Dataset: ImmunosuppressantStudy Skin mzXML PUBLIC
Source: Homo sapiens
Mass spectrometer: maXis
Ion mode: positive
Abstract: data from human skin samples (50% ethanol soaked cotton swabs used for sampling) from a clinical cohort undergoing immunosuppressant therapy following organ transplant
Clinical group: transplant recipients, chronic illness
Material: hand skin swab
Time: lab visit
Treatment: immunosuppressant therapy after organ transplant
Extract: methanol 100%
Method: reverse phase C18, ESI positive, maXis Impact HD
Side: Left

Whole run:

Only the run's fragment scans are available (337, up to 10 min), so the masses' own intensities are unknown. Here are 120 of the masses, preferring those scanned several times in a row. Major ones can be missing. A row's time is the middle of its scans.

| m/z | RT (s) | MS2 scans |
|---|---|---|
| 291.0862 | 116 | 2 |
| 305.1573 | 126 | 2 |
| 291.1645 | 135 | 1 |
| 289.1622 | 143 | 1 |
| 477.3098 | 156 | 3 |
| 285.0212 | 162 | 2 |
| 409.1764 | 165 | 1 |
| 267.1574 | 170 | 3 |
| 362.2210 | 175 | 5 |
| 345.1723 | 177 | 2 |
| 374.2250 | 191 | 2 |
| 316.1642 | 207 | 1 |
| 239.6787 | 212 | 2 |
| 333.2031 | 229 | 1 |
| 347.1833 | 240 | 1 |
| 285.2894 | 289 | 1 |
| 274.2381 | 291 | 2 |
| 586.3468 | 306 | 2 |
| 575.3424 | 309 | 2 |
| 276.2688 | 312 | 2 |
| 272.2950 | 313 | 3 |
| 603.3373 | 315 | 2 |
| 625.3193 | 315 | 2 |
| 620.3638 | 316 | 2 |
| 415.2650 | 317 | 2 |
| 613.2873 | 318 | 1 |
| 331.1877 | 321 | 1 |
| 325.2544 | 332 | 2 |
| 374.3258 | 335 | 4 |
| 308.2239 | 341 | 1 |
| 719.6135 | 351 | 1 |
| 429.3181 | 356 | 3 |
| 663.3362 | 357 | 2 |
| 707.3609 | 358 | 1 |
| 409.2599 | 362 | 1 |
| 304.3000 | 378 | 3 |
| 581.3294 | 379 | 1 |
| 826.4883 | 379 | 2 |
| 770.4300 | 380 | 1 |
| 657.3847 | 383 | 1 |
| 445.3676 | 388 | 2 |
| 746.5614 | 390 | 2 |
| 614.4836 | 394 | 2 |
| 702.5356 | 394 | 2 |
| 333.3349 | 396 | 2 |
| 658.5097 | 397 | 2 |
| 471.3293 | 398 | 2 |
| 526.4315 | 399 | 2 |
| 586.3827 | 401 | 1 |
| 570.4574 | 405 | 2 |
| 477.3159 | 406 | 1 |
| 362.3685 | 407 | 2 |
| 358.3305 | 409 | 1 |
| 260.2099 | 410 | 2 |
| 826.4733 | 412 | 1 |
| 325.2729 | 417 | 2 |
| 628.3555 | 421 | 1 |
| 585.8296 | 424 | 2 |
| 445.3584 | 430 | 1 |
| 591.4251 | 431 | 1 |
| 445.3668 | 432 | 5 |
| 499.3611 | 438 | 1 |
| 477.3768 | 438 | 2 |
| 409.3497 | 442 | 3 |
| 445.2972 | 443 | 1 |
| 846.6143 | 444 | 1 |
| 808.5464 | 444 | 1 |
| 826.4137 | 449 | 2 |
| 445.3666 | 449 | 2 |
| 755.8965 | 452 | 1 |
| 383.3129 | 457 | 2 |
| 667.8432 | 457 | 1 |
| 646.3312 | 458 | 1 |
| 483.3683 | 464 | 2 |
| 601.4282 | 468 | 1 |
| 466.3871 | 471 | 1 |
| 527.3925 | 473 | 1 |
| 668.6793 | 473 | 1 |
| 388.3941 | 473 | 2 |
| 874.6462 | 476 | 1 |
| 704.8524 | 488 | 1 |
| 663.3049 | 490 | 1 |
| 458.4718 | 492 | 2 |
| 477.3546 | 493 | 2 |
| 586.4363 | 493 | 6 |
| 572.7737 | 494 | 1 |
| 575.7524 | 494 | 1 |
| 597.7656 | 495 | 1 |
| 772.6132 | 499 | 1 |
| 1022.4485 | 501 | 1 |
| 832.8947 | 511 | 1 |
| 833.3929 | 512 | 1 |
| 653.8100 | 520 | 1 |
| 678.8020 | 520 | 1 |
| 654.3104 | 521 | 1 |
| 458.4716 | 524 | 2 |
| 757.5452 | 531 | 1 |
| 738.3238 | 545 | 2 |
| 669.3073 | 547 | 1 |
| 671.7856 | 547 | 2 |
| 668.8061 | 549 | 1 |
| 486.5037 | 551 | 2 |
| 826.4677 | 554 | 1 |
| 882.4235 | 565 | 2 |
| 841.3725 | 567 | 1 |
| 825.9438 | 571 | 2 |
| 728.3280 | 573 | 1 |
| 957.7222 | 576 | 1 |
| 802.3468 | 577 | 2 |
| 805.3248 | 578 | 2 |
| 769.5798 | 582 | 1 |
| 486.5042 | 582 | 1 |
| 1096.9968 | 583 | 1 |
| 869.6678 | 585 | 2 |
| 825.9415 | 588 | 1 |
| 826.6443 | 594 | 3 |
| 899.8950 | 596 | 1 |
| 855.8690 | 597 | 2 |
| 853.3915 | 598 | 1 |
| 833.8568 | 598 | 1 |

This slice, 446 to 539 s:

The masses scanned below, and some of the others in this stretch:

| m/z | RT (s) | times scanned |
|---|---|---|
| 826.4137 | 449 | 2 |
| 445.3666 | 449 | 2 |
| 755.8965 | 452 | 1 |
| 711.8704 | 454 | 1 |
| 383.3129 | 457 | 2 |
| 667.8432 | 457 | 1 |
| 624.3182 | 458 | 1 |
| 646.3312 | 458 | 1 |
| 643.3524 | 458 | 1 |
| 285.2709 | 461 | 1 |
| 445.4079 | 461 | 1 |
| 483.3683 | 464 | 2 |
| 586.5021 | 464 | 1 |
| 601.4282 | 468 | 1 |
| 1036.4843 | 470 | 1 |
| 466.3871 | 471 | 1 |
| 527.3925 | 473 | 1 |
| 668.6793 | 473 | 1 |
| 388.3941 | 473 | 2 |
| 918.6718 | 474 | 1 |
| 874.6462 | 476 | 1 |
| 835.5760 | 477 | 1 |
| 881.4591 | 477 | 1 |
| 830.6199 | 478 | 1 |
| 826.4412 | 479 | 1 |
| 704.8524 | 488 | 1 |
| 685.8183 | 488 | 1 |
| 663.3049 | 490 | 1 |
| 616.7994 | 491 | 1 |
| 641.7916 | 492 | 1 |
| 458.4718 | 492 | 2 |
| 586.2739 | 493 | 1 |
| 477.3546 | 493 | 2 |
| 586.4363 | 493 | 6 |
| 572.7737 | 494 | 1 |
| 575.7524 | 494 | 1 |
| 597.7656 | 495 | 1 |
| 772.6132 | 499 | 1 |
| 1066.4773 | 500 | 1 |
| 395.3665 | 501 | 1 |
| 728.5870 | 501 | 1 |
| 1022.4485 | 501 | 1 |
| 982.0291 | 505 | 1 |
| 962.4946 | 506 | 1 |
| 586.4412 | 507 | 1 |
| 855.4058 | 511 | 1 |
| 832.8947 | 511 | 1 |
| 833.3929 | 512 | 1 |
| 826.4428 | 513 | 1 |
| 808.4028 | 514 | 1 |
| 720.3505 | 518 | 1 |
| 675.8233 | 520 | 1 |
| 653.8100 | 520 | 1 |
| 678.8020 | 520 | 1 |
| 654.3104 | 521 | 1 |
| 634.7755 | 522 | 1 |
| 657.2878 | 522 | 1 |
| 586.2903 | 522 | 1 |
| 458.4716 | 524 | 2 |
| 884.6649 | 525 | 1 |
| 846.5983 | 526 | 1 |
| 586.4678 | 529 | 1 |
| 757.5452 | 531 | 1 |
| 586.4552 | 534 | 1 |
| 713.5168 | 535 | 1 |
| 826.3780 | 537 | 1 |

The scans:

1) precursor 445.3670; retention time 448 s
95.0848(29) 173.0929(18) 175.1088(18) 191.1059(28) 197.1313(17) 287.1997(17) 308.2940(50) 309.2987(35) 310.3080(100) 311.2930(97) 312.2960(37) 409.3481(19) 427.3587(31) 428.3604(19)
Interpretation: Ion formula probably C29H49O3+. Some main peaks are unassigned, so the spectrum may be mixed.

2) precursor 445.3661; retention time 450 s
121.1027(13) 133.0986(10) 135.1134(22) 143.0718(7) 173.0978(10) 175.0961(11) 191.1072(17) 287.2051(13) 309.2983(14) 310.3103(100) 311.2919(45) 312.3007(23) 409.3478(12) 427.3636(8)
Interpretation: Ion formula probably C29H49O3+. A better scan would help confirm this. Some main peaks are unassigned, so the spectrum may be mixed.

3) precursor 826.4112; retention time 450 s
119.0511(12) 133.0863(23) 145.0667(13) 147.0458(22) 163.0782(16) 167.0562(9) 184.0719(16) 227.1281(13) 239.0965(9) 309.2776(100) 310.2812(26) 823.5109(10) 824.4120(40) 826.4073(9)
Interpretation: Unknown.

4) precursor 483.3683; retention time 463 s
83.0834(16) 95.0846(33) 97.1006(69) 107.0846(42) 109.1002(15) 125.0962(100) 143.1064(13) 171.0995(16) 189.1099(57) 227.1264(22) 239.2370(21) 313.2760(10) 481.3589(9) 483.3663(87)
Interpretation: Ion formula probably C28H51O6+. Possibly formed in the source.
Peaks:
95.0846 C7H11+
97.1006 C7H13+
107.0846 C8H11+
109.1002 C8H13+
125.0962 C8H13O+
143.1064 C8H15O2+
227.1264 C12H19O4+
239.2370 C16H31O+
483.3663 C28H51O6+ (precursor)

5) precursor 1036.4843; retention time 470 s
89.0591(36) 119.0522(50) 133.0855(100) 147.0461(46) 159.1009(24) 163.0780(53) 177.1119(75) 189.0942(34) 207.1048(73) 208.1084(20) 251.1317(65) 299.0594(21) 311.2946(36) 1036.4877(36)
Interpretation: Fragments with one fitting formula: 89.0591 C4H9O2+. Often a marker: 89.0591 (polyethylene glycol unit); isomers are possible.

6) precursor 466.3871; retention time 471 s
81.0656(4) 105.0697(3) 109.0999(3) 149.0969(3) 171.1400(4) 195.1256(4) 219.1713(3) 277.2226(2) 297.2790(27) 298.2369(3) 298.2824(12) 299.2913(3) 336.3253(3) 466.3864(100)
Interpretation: Fragments with one fitting formula: 149.0969 C10H13O+, 105.0697 C8H9+.

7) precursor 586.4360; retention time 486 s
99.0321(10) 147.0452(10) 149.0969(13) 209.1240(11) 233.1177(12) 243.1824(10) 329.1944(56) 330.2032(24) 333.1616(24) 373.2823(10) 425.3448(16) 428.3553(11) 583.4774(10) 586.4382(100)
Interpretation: Fragments with one fitting formula: 149.0969 C10H13O+.

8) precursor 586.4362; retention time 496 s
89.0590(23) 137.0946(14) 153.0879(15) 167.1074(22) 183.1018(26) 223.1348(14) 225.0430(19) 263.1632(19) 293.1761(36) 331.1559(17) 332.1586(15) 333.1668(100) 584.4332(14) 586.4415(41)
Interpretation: Fragments with one fitting formula: 89.0590 C4H9O2+. Often a marker: 89.0590 (polyethylene glycol unit); isomers are possible.

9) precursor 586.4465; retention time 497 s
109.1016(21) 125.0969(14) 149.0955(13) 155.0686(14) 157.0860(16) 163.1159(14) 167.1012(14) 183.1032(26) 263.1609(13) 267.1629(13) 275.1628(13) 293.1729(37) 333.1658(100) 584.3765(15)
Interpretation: Fragments with one fitting formula: 125.0969 C8H13O+, 109.1016 C8H13+.

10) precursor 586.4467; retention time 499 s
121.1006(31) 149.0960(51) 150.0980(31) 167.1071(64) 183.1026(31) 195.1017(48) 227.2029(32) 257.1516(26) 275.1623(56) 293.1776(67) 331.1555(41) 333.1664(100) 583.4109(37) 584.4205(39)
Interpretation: Fragments with one fitting formula: 121.1006 C9H13+.

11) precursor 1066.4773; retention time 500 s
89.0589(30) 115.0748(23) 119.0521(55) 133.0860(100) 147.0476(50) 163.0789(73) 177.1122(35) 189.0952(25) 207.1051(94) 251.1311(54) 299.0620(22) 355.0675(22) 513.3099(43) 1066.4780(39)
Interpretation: Fragments with one fitting formula: 89.0589 C4H9O2+. Often a marker: 89.0589 (polyethylene glycol unit); isomers are possible.

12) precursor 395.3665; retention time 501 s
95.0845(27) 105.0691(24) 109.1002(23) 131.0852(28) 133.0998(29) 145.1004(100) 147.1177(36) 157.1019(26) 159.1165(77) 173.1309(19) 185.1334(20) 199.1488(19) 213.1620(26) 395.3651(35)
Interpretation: Ion formula probably C29H47+. Class: Steroids and steroid derivatives.
Peaks:
95.0845 C7H11+
105.0691 C8H9+
109.1002 C8H13+
131.0852 C10H11+
145.1004 C11H13+
147.1177 C11H15+
157.1019 C12H13+
159.1165 C12H15+
185.1334 C14H17+
199.1488 C15H19+
395.3651 C29H47+ (precursor)
Ranked candidates:
Ikshusterol, CCC(CCC(C)C1CCC2C3C(O)C=C4CC(O)CCC4(C)C3CCC12C)C(C)C as [M+H-2H2O]+, p=0.19
Stigmast-4-ene-3,6-diol, CCC(CCC(C)C1CCC2C3CC(O)C4=CC(O)CCC4(C)C3CCC12C)C(C)C as [M+H-2H2O]+, p=0.04
CCC(CCC(C)C1CCC2C3C=CC4=CC=CCC4(C)C3CCC12C)C(C)C as [M+H]+, p=0.04
something else, p=0.73

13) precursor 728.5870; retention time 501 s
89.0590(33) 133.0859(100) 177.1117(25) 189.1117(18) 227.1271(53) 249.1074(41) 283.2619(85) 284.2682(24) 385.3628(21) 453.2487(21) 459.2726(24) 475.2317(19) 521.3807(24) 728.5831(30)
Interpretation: Tentatively CCCCCCCCCCCCCCCCCCOCCOCCOCCOCCOCCOCCOCCOCCOCCOCCO or a related isomer (C38H78O11, [M+NH4]+).

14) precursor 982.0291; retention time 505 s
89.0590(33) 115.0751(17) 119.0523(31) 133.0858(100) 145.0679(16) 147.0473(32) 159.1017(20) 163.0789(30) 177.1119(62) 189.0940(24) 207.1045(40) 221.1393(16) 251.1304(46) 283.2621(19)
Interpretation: Fragments with one fitting formula: 89.0590 C4H9O2+. Often a marker: 89.0590 (polyethylene glycol unit); isomers are possible.

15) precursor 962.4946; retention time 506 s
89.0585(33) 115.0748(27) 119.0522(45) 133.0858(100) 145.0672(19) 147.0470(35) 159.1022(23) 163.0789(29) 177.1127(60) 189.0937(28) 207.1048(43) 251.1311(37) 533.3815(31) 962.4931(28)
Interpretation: Fragments with one fitting formula: 159.1022 C8H15O3+.

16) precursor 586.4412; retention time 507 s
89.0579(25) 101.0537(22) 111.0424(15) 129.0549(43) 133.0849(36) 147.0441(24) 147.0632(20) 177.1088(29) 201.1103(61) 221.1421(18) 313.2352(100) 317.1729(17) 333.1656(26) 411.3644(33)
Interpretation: Fragments with one fitting formula: 129.0549 C6H9O3+.

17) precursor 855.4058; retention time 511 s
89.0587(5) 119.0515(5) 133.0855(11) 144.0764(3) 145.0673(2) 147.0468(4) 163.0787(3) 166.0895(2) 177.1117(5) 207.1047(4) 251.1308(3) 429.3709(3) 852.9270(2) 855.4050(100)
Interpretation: Fragments with one fitting formula: 144.0764 C5H10N3O2+, 89.0587 C4H9O2+. Often a marker: 89.0587 (polyethylene glycol unit); isomers are possible.

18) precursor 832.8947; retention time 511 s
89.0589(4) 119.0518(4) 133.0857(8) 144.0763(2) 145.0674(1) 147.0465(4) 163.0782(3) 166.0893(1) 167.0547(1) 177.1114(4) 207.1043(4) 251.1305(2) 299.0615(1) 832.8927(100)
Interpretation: Fragments with one fitting formula: 144.0763 C5H10N3O2+, 89.0589 C4H9O2+. Often a marker: 89.0589 (polyethylene glycol unit); isomers are possible.

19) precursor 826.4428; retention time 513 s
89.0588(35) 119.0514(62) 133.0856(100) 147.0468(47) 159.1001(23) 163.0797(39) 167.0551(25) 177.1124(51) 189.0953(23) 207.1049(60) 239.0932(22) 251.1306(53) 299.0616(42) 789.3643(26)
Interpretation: Fragments with one fitting formula: 89.0588 C4H9O2+. Often a marker: 89.0588 (polyethylene glycol unit); isomers are possible.

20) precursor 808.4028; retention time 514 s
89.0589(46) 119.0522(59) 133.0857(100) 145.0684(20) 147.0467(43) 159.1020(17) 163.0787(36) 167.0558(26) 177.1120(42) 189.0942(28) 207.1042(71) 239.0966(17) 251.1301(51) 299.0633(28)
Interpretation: Fragments with one fitting formula: 159.1020 C8H15O3+, 89.0589 C4H9O2+. Often a marker: 89.0589 (polyethylene glycol unit); isomers are possible.

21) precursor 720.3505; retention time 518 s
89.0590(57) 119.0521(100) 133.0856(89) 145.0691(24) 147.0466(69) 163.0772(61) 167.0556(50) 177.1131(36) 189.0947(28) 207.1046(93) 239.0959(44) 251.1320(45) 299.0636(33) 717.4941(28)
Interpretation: Fragments with one fitting formula: 89.0590 C4H9O2+. Often a marker: 89.0590 (polyethylene glycol unit); isomers are possible.

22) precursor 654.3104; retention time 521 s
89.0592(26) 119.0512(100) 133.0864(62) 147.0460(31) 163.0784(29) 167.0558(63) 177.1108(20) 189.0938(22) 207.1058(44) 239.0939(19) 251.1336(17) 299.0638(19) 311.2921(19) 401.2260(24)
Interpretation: Fragments with one fitting formula: 89.0592 C4H9O2+. Often a marker: 89.0592 (polyethylene glycol unit); isomers are possible.

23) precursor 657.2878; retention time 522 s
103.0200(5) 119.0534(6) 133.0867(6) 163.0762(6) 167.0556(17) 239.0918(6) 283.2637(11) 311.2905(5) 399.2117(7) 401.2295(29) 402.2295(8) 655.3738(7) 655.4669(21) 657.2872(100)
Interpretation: Not annotated.

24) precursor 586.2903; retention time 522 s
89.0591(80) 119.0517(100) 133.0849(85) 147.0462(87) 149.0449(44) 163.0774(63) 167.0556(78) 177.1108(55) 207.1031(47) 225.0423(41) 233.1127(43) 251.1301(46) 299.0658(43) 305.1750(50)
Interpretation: Fragments with one fitting formula: 89.0591 C4H9O2+. Often a marker: 89.0591 (polyethylene glycol unit); isomers are possible.

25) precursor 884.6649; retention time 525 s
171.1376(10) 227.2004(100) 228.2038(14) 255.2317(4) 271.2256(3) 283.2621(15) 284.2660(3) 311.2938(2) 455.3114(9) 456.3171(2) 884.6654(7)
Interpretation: Ion C46H94NO14+, likely [M+NH4]+ of C46H90O14; structure open.
Peaks:
171.1376 C10H19O2+
227.2004 C14H27O2+
283.2621 C18H35O2+
884.6654 C46H94NO14+ (precursor)

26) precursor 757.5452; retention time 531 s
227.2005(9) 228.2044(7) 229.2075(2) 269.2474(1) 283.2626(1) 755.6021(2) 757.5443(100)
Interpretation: Ion formula probably C40H78NaO11+.

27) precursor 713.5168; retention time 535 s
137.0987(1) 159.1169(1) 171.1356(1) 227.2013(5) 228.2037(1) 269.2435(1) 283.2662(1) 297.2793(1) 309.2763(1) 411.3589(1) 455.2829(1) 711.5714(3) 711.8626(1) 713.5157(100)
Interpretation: Ion formula probably C38H74NaO10+. This ion alone may not settle the call.

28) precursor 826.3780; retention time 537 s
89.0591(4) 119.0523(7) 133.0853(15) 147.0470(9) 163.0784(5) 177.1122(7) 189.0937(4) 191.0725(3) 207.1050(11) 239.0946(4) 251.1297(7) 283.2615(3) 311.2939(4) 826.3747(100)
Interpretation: Fragments with one fitting formula: 89.0591 C4H9O2+. Often a marker: 89.0591 (polyethylene glycol unit); isomers are possible.

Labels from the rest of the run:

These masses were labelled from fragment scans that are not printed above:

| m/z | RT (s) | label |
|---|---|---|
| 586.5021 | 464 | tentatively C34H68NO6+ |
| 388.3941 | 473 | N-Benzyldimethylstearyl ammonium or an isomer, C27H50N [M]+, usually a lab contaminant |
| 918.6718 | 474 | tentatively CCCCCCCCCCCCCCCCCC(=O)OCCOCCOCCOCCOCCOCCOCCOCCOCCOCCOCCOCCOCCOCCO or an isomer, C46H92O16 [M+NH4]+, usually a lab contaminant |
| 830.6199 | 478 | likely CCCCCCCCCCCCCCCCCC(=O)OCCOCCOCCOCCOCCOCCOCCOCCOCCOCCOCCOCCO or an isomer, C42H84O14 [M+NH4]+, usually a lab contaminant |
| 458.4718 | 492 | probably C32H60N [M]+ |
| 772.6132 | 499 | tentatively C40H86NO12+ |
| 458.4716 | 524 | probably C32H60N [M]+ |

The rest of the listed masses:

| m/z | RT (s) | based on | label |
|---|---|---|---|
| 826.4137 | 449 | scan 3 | not assigned |
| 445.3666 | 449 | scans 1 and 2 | tentatively C29H49O3+ (the spectrum may be mixed) |
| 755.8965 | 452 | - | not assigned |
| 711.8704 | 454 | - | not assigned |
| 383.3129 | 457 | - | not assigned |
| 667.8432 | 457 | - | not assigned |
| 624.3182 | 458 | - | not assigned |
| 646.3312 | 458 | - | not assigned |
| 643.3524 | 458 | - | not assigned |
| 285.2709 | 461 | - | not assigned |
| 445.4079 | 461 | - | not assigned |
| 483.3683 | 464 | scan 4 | tentatively C28H51O6+ |
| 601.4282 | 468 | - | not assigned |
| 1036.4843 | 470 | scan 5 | not assigned |
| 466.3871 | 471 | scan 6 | not assigned |
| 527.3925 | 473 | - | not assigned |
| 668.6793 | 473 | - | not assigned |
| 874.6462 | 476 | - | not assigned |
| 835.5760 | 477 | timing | probably [M+Na]+ of the molecule that gives 830.6199 (C42H84O14), usually a lab contaminant |
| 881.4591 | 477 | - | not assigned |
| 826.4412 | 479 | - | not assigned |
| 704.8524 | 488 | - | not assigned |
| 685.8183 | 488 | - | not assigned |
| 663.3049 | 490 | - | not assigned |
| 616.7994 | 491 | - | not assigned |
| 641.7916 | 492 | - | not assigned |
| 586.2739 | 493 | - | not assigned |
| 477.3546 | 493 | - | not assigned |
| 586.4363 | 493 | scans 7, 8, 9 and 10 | not assigned |
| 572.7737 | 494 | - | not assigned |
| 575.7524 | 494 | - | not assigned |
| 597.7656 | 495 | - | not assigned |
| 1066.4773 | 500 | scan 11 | not assigned |
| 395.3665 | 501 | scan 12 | tentatively C29H47+ |
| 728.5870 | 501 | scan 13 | tentatively CCCCCCCCCCCCCCCCCCOCCOCCOCCOCCOCCOCCOCCOCCOCCOCCO or an isomer, C38H78O11 [M+NH4]+, usually a lab contaminant |
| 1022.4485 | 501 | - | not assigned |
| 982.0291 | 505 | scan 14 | not assigned |
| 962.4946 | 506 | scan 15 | not assigned |
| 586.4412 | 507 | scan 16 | not assigned |
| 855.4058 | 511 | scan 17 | not assigned |
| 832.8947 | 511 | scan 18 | not assigned |
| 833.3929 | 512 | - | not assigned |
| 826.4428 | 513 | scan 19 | not assigned |
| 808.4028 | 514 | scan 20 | not assigned |
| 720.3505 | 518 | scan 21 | not assigned |
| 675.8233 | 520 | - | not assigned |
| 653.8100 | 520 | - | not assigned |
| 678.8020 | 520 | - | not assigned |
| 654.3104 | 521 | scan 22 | not assigned |
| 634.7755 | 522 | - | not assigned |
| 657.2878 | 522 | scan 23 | not assigned |
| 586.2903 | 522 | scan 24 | not assigned |
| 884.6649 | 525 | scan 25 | probably C46H90O14 [M+NH4]+ |
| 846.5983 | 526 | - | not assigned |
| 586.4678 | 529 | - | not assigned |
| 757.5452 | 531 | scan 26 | tentatively C40H78NaO11+ |
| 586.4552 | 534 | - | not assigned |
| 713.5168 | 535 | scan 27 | tentatively C38H74NaO10+ |
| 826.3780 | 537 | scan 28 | not assigned |

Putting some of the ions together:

- At 478 s, 2 masses probably come from one molecule, likely CCCCCCCCCCCCCCCCCC(=O)OCCOCCOCCOCCOCCOCCOCCOCCOCCOCCOCCOCCO or an isomer (C42H84O14), usually a lab contaminant: 830.6199 [M+NH4]+ and 835.5760 [M+Na]+.